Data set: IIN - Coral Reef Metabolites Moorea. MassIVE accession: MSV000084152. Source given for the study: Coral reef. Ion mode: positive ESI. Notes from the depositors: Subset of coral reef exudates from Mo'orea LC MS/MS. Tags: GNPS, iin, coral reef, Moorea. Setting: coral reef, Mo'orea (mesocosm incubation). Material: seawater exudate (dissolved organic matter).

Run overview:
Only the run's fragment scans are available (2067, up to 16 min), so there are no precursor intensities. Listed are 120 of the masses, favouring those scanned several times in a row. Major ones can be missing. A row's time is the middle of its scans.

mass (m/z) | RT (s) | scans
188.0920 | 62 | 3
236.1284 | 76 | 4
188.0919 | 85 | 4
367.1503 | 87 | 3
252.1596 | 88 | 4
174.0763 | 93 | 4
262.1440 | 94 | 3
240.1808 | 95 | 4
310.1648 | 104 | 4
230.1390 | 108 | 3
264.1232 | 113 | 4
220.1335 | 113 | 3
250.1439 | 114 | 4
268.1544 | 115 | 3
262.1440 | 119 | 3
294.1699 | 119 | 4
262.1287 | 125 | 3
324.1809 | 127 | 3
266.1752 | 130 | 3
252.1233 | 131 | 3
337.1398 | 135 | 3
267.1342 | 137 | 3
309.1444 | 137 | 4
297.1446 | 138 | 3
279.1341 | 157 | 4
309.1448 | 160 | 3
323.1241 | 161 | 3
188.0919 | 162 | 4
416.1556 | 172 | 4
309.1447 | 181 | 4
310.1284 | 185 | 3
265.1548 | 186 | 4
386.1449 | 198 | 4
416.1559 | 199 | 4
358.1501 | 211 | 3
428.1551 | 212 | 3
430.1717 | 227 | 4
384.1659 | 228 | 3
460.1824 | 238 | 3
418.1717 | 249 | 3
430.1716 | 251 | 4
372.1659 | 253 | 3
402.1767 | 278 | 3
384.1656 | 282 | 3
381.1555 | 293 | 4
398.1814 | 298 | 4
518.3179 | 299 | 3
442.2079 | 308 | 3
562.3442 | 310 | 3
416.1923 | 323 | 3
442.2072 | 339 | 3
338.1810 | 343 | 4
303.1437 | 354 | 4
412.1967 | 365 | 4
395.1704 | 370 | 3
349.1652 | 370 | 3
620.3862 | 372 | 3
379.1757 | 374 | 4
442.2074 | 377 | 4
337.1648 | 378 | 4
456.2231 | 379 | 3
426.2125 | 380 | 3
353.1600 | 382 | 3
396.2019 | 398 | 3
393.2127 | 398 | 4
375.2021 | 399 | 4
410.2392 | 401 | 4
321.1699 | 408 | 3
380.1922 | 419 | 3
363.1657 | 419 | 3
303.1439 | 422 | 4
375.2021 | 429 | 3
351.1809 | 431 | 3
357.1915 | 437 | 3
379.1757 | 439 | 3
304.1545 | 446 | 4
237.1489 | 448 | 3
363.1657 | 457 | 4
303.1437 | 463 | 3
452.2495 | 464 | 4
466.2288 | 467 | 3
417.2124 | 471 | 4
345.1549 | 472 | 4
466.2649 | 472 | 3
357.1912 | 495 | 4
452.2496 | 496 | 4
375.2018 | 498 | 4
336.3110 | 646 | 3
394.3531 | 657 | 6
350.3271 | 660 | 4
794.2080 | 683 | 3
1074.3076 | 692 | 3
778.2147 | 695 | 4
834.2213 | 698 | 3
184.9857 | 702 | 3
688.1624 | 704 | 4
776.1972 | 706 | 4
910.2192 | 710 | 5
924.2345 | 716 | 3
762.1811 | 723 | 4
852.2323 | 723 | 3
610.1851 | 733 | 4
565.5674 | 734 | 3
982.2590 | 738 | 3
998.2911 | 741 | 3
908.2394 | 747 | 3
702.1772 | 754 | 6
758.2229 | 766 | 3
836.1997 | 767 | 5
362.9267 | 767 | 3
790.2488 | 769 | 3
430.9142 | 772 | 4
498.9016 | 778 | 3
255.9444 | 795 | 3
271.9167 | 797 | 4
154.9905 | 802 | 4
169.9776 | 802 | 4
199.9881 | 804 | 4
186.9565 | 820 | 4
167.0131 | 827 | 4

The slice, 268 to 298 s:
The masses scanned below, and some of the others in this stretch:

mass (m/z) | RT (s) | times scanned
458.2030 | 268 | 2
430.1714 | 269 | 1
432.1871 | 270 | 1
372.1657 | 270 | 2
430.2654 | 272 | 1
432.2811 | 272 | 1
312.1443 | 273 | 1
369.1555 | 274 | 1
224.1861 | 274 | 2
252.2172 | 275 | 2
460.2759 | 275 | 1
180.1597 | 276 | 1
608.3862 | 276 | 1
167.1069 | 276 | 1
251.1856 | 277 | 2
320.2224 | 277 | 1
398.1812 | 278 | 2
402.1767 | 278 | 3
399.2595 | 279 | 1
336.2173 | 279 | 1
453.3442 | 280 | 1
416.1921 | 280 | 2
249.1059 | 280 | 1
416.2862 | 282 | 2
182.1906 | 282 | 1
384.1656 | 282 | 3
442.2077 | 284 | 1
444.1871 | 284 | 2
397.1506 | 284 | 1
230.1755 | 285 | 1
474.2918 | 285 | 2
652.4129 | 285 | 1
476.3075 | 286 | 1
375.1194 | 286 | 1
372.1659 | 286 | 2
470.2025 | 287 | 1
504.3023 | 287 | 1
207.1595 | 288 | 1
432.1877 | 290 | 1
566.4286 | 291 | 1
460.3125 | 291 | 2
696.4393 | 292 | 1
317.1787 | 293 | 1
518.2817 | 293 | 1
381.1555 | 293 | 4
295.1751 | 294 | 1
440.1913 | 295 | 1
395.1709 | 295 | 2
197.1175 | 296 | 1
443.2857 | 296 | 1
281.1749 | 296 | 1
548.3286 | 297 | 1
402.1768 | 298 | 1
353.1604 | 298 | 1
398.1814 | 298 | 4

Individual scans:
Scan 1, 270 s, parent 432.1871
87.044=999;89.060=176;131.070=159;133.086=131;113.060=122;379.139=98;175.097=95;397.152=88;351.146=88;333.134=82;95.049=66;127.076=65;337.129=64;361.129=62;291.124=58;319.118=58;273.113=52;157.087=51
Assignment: Tentative composition C19H30NO10+. Another ion of the same compound would help confirm this. Estimated probability 0.84.
Assigned peaks: 87.044 C4H7O2+; 89.060 C4H9O2+; 95.049 C6H7O+; 113.060 C6H9O2+; 127.076 C7H11O2+; 131.070 C6H11O3+; 133.086 C6H13O3+; 157.087 C8H13O3+; 175.097 C8H15O4+; 273.113 C16H17O4+; 291.124 C16H19O5+; 319.118 C17H19O6+; 333.134 C18H21O6+; 337.129 C17H21O7+; 361.129 C19H21O7+; 379.139 C19H23O8+ (2 H2O + NH3 lost)

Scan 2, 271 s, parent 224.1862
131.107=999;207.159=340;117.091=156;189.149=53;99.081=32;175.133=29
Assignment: C10H26NO4+; most likely C10H22O4 as [M+NH4]+. No structure assigned. Estimated probability 0.99. Class: Organooxygen compounds.
Chance of each structure for C10H22O4 [M+NH4]+: 8% COCC(C)OCC(C)OCC(C)O; 7% 3-[3-(3-methoxypropoxy)propoxy]propan-1-ol, COCCCOCCCOCCCO; 7% 1-[1-(2-methoxypropoxy)propan-2-yloxy]propan-2-ol, COC(C)COCC(C)OCC(C)O; 3% 1-[2-(2-methoxypropoxy)propoxy]propan-2-ol, COC(C)COC(C)COCC(C)O; 75% other
Assigned peaks: 117.091 C6H13O2+; 131.107 C7H15O2+; 189.149 C10H21O3+ (H2O + NH3 lost); 207.159 C10H23O4+ (NH3 lost)

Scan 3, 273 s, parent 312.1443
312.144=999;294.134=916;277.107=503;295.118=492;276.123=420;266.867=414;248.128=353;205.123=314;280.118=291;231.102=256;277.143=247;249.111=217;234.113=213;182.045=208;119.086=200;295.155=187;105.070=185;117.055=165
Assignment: Ion formula C15H22NO6+; adduct and structure open. Estimated probability 1.00.
Assigned peaks: 105.070 C8H9+; 117.055 C5H9O3+; 119.086 C9H11+; 182.045 C8H8NO4+; 205.123 C13H17O2+; 231.102 C14H15O3+; 234.113 C13H16NO3+ (C2H6O3 lost); 248.128 C14H18NO3+ (CH2O2 + H2O lost); 276.123 C15H18NO4+ (2 H2O lost); 277.107 C15H17O5+ (H2O + NH3 lost); 280.118 C14H18NO5+ (CH4O lost); 294.134 C15H20NO5+ (H2O lost); 295.118 C15H19O6+ (NH3 lost); 312.144 C15H22NO6+ (precursor)

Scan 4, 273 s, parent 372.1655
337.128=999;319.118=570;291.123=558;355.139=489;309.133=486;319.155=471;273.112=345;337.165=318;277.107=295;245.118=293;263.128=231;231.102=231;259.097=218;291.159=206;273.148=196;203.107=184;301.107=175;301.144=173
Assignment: C17H26NO8+; most likely C17H22O8 as [M+NH4]+. No structure assigned. Estimated probability 0.96.
Assigned peaks: 203.107 C13H15O2+; 231.102 C14H15O3+; 245.118 C15H17O3+; 259.097 C15H15O4+; 263.128 C15H19O4+; 273.112 C16H17O4+; 277.107 C15H17O5+; 291.123 C16H19O5+; 301.107 C17H17O5+; 309.133 C16H21O6+ (CH5NO2 lost); 319.118 C17H19O6+ (2 H2O + NH3 lost); 337.128 C17H21O7+ (H2O + NH3 lost); 355.139 C17H23O8+ (NH3 lost)

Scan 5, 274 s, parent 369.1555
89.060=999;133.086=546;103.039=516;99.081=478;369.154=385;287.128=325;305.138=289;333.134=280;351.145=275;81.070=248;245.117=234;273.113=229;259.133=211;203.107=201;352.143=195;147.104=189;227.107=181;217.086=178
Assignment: Ion formula C18H25O8+; adduct and structure open. Estimated probability 0.94.
Assigned peaks: 81.070 C6H9+; 89.060 C4H9O2+; 99.081 C6H11O+; 103.039 C4H7O3+; 133.086 C6H13O3+; 203.107 C13H15O2+; 217.086 C13H13O3+; 227.107 C15H15O2+; 245.117 C15H17O3+; 259.133 C16H19O3+; 273.113 C16H17O4+; 287.128 C17H19O4+; 305.138 C17H21O5+ (CH2O2 + H2O lost); 333.134 C18H21O6+ (2 H2O lost); 351.145 C18H23O7+ (H2O lost); 369.154 C18H25O8+ (precursor)

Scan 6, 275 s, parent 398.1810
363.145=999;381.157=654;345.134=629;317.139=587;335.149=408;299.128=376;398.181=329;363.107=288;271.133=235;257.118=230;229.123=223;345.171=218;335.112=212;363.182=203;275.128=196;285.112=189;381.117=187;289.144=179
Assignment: C19H28NO8+; most likely C19H24O8 as [M+NH4]+. No structure assigned. Estimated probability 0.97.
Assigned peaks: 229.123 C15H17O2+; 257.118 C16H17O3+; 271.133 C17H19O3+; 275.128 C16H19O4+; 285.112 C17H17O4+; 289.144 C17H21O4+; 299.128 C18H19O4+; 317.139 C18H21O5+; 335.112 C17H19O7+; 335.149 C18H23O6+ (CH5NO2 lost); 345.134 C19H21O6+ (2 H2O + NH3 lost); 363.145 C19H23O7+ (H2O + NH3 lost); 398.181 C19H28NO8+ (precursor)

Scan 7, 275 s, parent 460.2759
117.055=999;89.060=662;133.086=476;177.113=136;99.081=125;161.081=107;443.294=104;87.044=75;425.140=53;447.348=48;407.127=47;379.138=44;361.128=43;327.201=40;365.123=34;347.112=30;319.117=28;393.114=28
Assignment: C19H42NO11+; most likely C19H38O11 as [M+NH4]+. No structure assigned. Estimated probability 0.98. Class: Carboxylic acids and derivatives.
Chance of each structure for C19H38O11 [M+NH4]+: 23% COC(=O)COCCOCCOCCOCCOCCOCCOCCOCCO; 7% O=C(O)CCOCCOCCOCCOCCOCCOCCOCCOCCO; 70% other
Assigned peaks: 87.044 C4H7O2+; 89.060 C4H9O2+; 99.081 C6H11O+; 117.055 C5H9O3+; 133.086 C6H13O3+; 161.081 C7H13O4+; 177.113 C8H17O4+

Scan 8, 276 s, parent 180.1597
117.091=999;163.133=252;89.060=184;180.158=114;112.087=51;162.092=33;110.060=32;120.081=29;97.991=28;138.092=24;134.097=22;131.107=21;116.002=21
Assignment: [M+NH4]+ of C8H18O3; best candidate, uncertain: Diethylene glycol diethyl ether, CCOCCOCCOCC. Estimated probability 0.53.
Chance of each structure for C8H18O3 [M+NH4]+: 53% Diethylene glycol diethyl ether, CCOCCOCCOCC; 11% 2,2-diethoxy-1-methoxypropane, CCOC(C)(COC)OCC; 3% 1,1,2-triethoxyethane, CCOCC(OCC)OCC; 3% 1,1-diethoxy-2-methoxypropane, CCOC(OCC)C(C)OC; 30% other
Assigned peaks: 89.060 C4H9O2+; 117.091 C6H13O2+; 163.133 C8H19O3+ (NH3 lost); 180.158 C8H22NO3+ (precursor)

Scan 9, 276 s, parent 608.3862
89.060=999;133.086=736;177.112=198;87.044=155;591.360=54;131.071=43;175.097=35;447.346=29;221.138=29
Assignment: Level 3: C26H54O14 | [M+NH4]+ | HO-PEG13-OH or isomer | OCCOCCOCCOCCOCCOCCOCCOCCOCCOCCOCCOCCOCCO.
Assigned peaks: 87.044 C4H7O2+; 89.060 C4H9O2+; 133.086 C6H13O3+; 177.112 C8H17O4+; 221.138 C10H21O5+

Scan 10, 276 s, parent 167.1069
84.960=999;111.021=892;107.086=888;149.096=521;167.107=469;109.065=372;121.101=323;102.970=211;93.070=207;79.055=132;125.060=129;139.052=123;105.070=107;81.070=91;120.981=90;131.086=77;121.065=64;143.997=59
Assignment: Ion formula C10H15O2+; adduct and structure open. Estimated probability 1.00.
Assigned peaks: 79.055 C6H7+ (C4H8O2 lost); 81.070 C6H9+ (C4H6O2 lost); 93.070 C7H9+ (C3H6O2 lost); 105.070 C8H9+ (C2H6O2 lost); 107.086 C8H11+ (C2H4O2 lost); 109.065 C7H9O+ (C3H6O lost); 121.065 C8H9O+ (C2H6O lost); 121.101 C9H13+ (CH2O2 lost); 125.060 C7H9O2+ (C3H6 lost); 131.086 C10H11+ (2 H2O lost); 149.096 C10H13O+ (H2O lost); 167.107 C10H15O2+ (precursor)

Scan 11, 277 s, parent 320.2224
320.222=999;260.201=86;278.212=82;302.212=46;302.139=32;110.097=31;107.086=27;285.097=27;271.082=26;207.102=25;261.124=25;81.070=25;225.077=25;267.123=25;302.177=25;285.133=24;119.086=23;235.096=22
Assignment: Ion formula C19H30NO3+; adduct and structure open. Estimated probability 0.99.
Assigned peaks: 81.070 C6H9+; 107.086 C8H11+; 110.097 C7H12N+; 119.086 C9H11+; 207.102 C12H15O3+; 260.201 C17H26NO+ (C2H4O2 lost); 278.212 C17H28NO2+ (C2H2O lost); 302.212 C19H28NO2+ (H2O lost); 320.222 C19H30NO3+ (precursor)

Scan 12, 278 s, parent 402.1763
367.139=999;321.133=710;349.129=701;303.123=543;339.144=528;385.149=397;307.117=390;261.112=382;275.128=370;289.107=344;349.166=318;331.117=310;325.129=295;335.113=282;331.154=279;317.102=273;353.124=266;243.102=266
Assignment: C18H28NO9+; most likely C18H24O9 as [M+NH4]+. No structure assigned. Estimated probability 0.97.
Assigned peaks: 243.102 C15H15O3+; 261.112 C15H17O4+; 275.128 C16H19O4+; 289.107 C16H17O5+; 303.123 C17H19O5+; 307.117 C16H19O6+; 317.102 C17H17O6+; 321.133 C17H21O6+; 325.129 C16H21O7+ (C2H7NO2 lost); 331.117 C18H19O6+; 335.113 C17H19O7+; 339.144 C17H23O7+ (CH5NO2 lost); 349.129 C18H21O7+ (2 H2O + NH3 lost); 353.124 C17H21O8+; 367.139 C18H23O8+ (H2O + NH3 lost); 385.149 C18H25O9+ (NH3 lost)

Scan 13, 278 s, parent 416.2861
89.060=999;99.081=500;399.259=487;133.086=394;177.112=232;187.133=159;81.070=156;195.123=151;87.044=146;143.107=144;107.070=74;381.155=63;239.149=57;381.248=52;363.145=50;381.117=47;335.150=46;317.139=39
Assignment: C18H42NO9+; most likely C18H38O9 as [M+NH4]+. No structure assigned. Estimated probability 0.99.
Assigned peaks: 81.070 C6H9+; 87.044 C4H7O2+; 89.060 C4H9O2+; 99.081 C6H11O+; 107.070 C4H11O3+; 133.086 C6H13O3+; 143.107 C8H15O2+; 177.112 C8H17O4+; 187.133 C10H19O3+; 195.123 C8H19O5+; 239.149 C10H23O6+; 381.248 C18H37O8+ (H2O + NH3 lost); 399.259 C18H39O9+ (NH3 lost)

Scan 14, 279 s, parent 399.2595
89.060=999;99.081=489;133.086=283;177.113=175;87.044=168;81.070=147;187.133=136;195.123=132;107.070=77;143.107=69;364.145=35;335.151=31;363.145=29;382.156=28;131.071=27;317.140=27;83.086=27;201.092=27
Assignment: Appears at about the same time as scan 13, and together they fit one molecule, C18H38O9, as [M+NH4]+ there and [M+H]+ here. So this ion is probably C18H39O9+.
Assigned peaks: 81.070 C6H9+; 87.044 C4H7O2+; 89.060 C4H9O2+; 99.081 C6H11O+; 107.070 C4H11O3+; 133.086 C6H13O3+; 143.107 C8H15O2+; 177.113 C8H17O4+; 187.133 C10H19O3+; 195.123 C8H19O5+

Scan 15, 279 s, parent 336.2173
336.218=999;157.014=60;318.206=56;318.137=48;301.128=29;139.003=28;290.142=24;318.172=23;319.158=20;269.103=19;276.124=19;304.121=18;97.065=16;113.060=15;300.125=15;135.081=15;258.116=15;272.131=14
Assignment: Tentative composition C19H30NO4+. Estimated probability 0.80.
Assigned peaks: 97.065 C6H9O+; 113.060 C6H9O2+; 135.081 C9H11O+; 318.206 C19H28NO3+ (H2O lost); 336.218 C19H30NO4+ (precursor)

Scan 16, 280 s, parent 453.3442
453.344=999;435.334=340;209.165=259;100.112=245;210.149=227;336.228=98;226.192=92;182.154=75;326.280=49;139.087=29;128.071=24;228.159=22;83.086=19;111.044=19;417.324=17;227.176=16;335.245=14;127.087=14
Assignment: Ion formula C24H45N4O4+; adduct and structure open. Estimated probability 1.00. Class: Lactams.
Assigned peaks: 83.086 C6H11+; 100.112 C6H14N+; 111.044 C6H7O2+; 127.087 C6H11N2O+; 128.071 C6H10NO2+; 139.087 C7H11N2O+; 182.154 C11H20NO+; 209.165 C12H21N2O+; 210.149 C12H20NO2+; 226.192 C12H24N3O+; 227.176 C12H23N2O2+; 228.159 C12H22NO3+; 326.280 C18H36N3O2+; 335.245 C18H31N4O2+; 336.228 C18H30N3O3+; 417.324 C24H41N4O2+ (2 H2O lost); 435.334 C24H43N4O3+ (H2O lost); 453.344 C24H45N4O4+ (precursor)

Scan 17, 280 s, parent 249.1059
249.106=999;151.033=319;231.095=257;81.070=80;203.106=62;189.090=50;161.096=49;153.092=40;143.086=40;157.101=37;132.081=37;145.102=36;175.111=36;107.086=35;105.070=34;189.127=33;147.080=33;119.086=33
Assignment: Tentative composition C13H17N2OS+. Estimated probability 0.59.
Assigned peaks: 81.070 C6H9+; 105.070 C8H9+; 107.086 C8H11+; 119.086 C9H11+; 132.081 C9H10N+; 143.086 C11H11+; 145.102 C11H13+; 147.080 C10H11O+; 151.033 C7H7N2S+ (C6H10O lost); 157.101 C12H13+ (CH4N2OS lost); 161.096 C11H13O+ (C2H4N2S lost); 189.127 C13H17O+ (N2S lost); 231.095 C13H15N2S+ (H2O lost); 249.106 C13H17N2OS+ (precursor)

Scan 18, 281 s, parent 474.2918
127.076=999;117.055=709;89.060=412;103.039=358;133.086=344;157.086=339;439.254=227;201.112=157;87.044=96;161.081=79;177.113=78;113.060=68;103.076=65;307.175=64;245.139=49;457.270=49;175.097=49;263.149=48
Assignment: C20H44NO11+; most likely C20H40O11 as [M+NH4]+. No structure assigned. Estimated probability 0.97.
Assigned peaks: 87.044 C4H7O2+; 89.060 C4H9O2+; 103.039 C4H7O3+; 103.076 C5H11O2+; 113.060 C6H9O2+; 117.055 C5H9O3+; 127.076 C7H11O2+; 133.086 C6H13O3+; 157.086 C8H13O3+; 161.081 C7H13O4+; 175.097 C8H15O4+; 177.113 C8H17O4+; 201.112 C10H17O4+; 245.139 C12H21O5+; 439.254 C20H39O10+ (H2O + NH3 lost)

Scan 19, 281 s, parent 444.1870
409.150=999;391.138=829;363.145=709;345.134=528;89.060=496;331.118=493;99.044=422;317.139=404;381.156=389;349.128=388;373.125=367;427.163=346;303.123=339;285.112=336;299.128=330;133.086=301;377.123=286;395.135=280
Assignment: C20H30NO10+; most likely C20H26O10 as [M+NH4]+. No structure assigned. Estimated probability 0.94.
Assigned peaks: 89.060 C4H9O2+; 99.044 C5H7O2+; 133.086 C6H13O3+; 285.112 C17H17O4+; 299.128 C18H19O4+; 303.123 C17H19O5+; 317.139 C18H21O5+; 331.118 C18H19O6+; 345.134 C19H21O6+; 349.128 C18H21O7+; 363.145 C19H23O7+; 377.123 C19H21O8+; 391.138 C20H23O8+ (2 H2O + NH3 lost); 395.135 C19H23O9+; 409.150 C20H25O9+ (H2O + NH3 lost)

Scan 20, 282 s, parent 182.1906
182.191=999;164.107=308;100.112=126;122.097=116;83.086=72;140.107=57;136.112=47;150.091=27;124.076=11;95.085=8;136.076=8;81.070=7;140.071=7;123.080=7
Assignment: Ion formula C12H24N+; adduct and structure open.

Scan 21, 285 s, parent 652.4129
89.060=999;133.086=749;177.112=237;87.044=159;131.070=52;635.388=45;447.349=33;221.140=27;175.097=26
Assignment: C28H58O15, [M+NH4]+: HO-PEG14-OH or an isomer (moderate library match). O(CCOCCOCCOCCO)CCOCCOCCOCCOCCOCCOCCOCCOCCOCCO.
Assigned peaks: 87.044 C4H7O2+; 89.060 C4H9O2+; 131.070 C6H11O3+; 133.086 C6H13O3+; 175.097 C8H15O4+; 177.112 C8H17O4+; 635.388 C28H59O15+ (NH3 lost)

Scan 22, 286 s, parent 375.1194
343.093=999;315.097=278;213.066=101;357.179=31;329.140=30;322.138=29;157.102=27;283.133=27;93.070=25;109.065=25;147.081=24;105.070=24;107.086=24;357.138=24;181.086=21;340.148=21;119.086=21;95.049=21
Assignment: Losses from the precursor: CH4O to 343.093, C2H4O2 to 315.097, C6H10O5 to 213.066. Tentative formulas, best first: C18H19N2O7+ 0.65. The first would be C18H18N2O7 as [M+H]+. If C18H19N2O7+: fragment formulas: 343.093 C17H15N2O6+, 315.097 C16H15N2O5+, 213.066 C12H9N2O2+. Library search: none.

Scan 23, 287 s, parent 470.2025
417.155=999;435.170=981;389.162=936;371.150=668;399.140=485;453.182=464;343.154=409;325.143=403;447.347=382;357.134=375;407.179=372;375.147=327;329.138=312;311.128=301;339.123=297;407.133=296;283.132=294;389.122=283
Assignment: Ion formula C22H32NO10+; adduct and structure open. Estimated probability 0.99.
Assigned peaks: 311.128 C19H19O4+; 325.143 C20H21O4+; 329.138 C19H21O5+; 339.123 C20H19O5+; 343.154 C20H23O5+; 357.134 C20H21O6+; 371.150 C21H23O6+; 407.133 C20H23O9+; 407.179 C17H29NO10+•; 417.155 C22H25O8+ (2 H2O + NH3 lost)

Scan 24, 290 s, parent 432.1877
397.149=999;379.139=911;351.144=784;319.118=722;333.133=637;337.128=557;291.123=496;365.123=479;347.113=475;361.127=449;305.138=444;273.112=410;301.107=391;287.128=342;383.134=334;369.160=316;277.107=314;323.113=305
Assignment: C19H30NO10+; most likely C19H26O10 as [M+NH4]+. No structure assigned. Estimated probability 0.93.
Assigned peaks: 273.112 C16H17O4+; 287.128 C17H19O4+; 291.123 C16H19O5+; 301.107 C17H17O5+; 305.138 C17H21O5+; 319.118 C17H19O6+; 323.113 C16H19O7+; 333.133 C18H21O6+; 337.128 C17H21O7+; 347.113 C18H19O7+; 351.144 C18H23O7+; 365.123 C18H21O8+; 379.139 C19H23O8+ (2 H2O + NH3 lost); 383.134 C18H23O9+; 397.149 C19H25O9+ (H2O + NH3 lost)

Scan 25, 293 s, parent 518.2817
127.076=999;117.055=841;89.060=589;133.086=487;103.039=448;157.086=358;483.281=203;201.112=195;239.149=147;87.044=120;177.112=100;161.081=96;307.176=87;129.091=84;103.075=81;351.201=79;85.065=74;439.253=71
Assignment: Tentative composition C21H44NO13+. Estimated probability 0.69.
Assigned peaks: 85.065 C5H9O+; 87.044 C4H7O2+; 89.060 C4H9O2+; 103.039 C4H7O3+; 103.075 C5H11O2+; 117.055 C5H9O3+; 127.076 C7H11O2+; 129.091 C7H13O2+; 133.086 C6H13O3+; 157.086 C8H13O3+; 161.081 C7H13O4+; 177.112 C8H17O4+; 201.112 C10H17O4+; 239.149 C10H23O6+; 307.176 C14H27O7+; 351.201 C16H31O8+; 439.253 C20H39O10+ (CH5NO3 lost)

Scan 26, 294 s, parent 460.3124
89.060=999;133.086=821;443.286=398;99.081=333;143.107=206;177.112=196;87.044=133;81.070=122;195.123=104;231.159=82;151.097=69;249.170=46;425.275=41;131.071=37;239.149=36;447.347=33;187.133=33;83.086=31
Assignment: C20H46NO10+; most likely C20H42O10 as [M+NH4]+. No structure assigned. Estimated probability 1.00. Class: Organooxygen compounds.
Assigned peaks: 81.070 C6H9+; 87.044 C4H7O2+; 89.060 C4H9O2+; 99.081 C6H11O+; 133.086 C6H13O3+; 143.107 C8H15O2+; 151.097 C6H15O4+; 177.112 C8H17O4+; 195.123 C8H19O5+; 231.159 C12H23O4+; 249.170 C12H25O5+; 425.275 C20H41O9+ (H2O + NH3 lost); 443.286 C20H43O10+ (NH3 lost)

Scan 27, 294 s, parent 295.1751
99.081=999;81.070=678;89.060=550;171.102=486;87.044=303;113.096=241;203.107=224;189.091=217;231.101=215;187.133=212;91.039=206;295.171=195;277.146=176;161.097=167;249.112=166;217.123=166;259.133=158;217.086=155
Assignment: Low-mass fragments fit 113.096 C7H13O+, 99.081 C6H11O+, 91.039 C3H7O3+, 89.060 C4H9O2+, 87.044 C4H7O2+, 81.070 C6H9+. Tentative formulas, best first: C13H27O7+ 0.37. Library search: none.

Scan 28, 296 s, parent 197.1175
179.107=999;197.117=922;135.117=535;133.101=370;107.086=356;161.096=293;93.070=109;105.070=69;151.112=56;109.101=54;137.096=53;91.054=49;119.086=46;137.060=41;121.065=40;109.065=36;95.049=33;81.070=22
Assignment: Neutral formula C11H16O3 ([M+H]+); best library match Loliolide, SMILES CC1(C)CC(O)CC2(C)OC(=O)C=C12.
Assigned peaks: 81.070 C6H9+; 91.054 C7H7+; 93.070 C7H9+; 95.049 C6H7O+; 105.070 C8H9+ (C3H8O3 lost); 107.086 C8H11+ (C3H6O3 lost); 109.065 C7H9O+ (C4H8O2 lost); 109.101 C8H13+ (C3H4O3 lost); 119.086 C9H11+ (C2H6O3 lost); 121.065 C8H9O+ (C3H8O2 lost); 133.101 C10H13+ (CH2O2 + H2O lost); 135.117 C10H15+ (CH2O3 lost); 137.060 C8H9O2+ (C3H8O lost); 137.096 C9H13O+ (C2H4O2 lost); 151.112 C10H15O+ (CH2O2 lost); 161.096 C11H13O+ (2 H2O lost); 179.107 C11H15O2+ (H2O lost); 197.117 C11H17O3+ (precursor)

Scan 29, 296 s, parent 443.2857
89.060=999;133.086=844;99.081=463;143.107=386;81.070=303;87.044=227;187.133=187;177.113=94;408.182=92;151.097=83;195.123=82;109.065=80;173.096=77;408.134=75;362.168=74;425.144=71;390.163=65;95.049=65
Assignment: C20H43O10+; most likely C20H42O10 as [M+H]+. No structure assigned. Estimated probability 0.93. Class: Organooxygen compounds.
Chance of each structure for C20H42O10 [M+H]+: 8% CCC(CO)(COCCOCCOCCO)COCCOCCOCCOCCO (in silico); 7% CCC(COCCOCCO)(COCCOCCO)COCCOCCOCCO; 4% CCC(O)COCCOCCOCCOCCOCCOCCOCCOCCO; 3% OCCOCCOCCOCCOCCCCC(O)COCCOCCOCCO (in silico); 78% other
Assigned peaks: 81.070 C6H9+; 87.044 C4H7O2+; 89.060 C4H9O2+; 95.049 C6H7O+; 99.081 C6H11O+; 109.065 C7H9O+; 133.086 C6H13O3+; 143.107 C8H15O2+; 151.097 C6H15O4+; 173.096 C12H13O+; 177.113 C8H17O4+; 187.133 C10H19O3+; 195.123 C8H19O5+

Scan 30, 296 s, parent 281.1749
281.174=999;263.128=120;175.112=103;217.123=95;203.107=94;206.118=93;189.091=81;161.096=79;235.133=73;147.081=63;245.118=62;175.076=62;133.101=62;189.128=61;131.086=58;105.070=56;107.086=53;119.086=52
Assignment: Ion formula C16H25O4+; adduct and structure open. Estimated probability 0.97.
Assigned peaks: 105.070 C8H9+; 107.086 C8H11+; 119.086 C9H11+; 131.086 C10H11+; 133.101 C10H13+; 147.081 C10H11O+; 161.096 C11H13O+; 175.112 C12H15O+; 189.128 C13H17O+ (C3H8O3 lost); 203.107 C13H15O2+; 217.123 C14H17O2+; 235.133 C14H19O3+ (C2H6O lost); 281.174 C16H25O4+ (precursor)

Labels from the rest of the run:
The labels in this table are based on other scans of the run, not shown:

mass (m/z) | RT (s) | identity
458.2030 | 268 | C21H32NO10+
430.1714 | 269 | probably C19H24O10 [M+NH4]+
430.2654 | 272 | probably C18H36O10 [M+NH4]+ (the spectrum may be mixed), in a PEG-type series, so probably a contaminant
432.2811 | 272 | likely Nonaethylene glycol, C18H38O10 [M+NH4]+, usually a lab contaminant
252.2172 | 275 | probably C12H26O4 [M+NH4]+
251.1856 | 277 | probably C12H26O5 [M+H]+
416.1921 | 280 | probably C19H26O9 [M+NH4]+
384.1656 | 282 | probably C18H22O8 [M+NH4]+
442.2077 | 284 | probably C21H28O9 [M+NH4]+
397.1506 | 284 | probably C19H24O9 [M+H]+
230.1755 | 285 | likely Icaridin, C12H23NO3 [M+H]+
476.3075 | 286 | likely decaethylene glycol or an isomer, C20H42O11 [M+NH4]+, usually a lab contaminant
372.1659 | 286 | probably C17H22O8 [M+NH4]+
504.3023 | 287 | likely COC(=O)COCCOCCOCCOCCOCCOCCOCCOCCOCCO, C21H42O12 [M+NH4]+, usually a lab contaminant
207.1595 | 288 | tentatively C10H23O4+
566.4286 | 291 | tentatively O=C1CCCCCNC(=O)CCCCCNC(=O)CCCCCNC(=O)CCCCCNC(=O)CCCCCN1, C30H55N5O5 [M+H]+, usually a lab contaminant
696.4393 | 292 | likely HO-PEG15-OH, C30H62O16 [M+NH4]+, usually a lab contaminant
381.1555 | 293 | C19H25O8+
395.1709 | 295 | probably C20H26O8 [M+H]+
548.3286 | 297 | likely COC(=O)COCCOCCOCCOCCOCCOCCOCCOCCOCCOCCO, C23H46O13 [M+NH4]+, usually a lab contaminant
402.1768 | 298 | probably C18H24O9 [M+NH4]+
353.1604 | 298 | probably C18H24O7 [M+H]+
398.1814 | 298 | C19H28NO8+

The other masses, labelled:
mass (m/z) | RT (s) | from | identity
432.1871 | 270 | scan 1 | tentatively C19H30NO10+
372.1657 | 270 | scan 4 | probably C17H22O8 [M+NH4]+
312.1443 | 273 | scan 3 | C15H22NO6+
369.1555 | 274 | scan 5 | C18H25O8+
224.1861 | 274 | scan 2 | probably C10H22O4 [M+NH4]+
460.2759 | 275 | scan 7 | probably C19H38O11 [M+NH4]+, in a PEG-type series, so probably a contaminant
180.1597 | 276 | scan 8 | tentatively Diethylene glycol diethyl ether, C8H18O3 [M+NH4]+, usually a lab contaminant
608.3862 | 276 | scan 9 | tentatively HO-PEG13-OH or an isomer, C26H54O14 [M+NH4]+, usually a lab contaminant
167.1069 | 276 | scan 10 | C10H15O2+
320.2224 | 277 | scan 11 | C19H30NO3+
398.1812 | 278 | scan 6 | probably C19H24O8 [M+NH4]+
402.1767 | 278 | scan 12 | probably C18H24O9 [M+NH4]+
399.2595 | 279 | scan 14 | probably C18H38O9 [M+H]+, in a PEG-type series, so probably a contaminant
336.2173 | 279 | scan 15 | tentatively C19H30NO4+
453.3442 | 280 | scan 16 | C24H45N4O4+
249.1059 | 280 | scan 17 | tentatively C13H17N2OS+
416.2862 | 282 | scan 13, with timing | probably [M+NH4]+ of the molecule that gives 399.2595 (C18H38O9), in a PEG-type series, so probably a contaminant
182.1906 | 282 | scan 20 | probably C12H24N+
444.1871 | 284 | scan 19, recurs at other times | probably C20H26O10 [M+NH4]+ (perhaps background, or a peak's tail)
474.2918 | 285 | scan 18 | probably C20H40O11 [M+NH4]+, in a PEG-type series, so probably a contaminant
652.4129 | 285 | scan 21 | tentatively HO-PEG14-OH or an isomer, C28H58O15 [M+NH4]+, usually a lab contaminant
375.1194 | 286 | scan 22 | unknown
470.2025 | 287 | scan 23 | C22H32NO10+
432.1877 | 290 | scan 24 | probably C19H26O10 [M+NH4]+
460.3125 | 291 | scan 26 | probably C20H42O10 [M+NH4]+, in a PEG-type series, so probably a contaminant
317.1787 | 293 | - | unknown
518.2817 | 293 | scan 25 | tentatively C21H44NO13+
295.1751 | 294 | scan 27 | unknown
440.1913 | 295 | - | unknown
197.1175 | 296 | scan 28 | putatively Loliolide, C11H16O3 [M+H]+
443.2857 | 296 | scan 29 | probably C20H42O10 [M+H]+, in a PEG-type series, so probably a contaminant
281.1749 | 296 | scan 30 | C16H25O4+

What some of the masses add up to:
- At 279 s, 2 masses probably come from one molecule, C18H38O9, in a PEG-type series, so probably a contaminant: 399.2595 [M+H]+ and 416.2862 [M+NH4]+.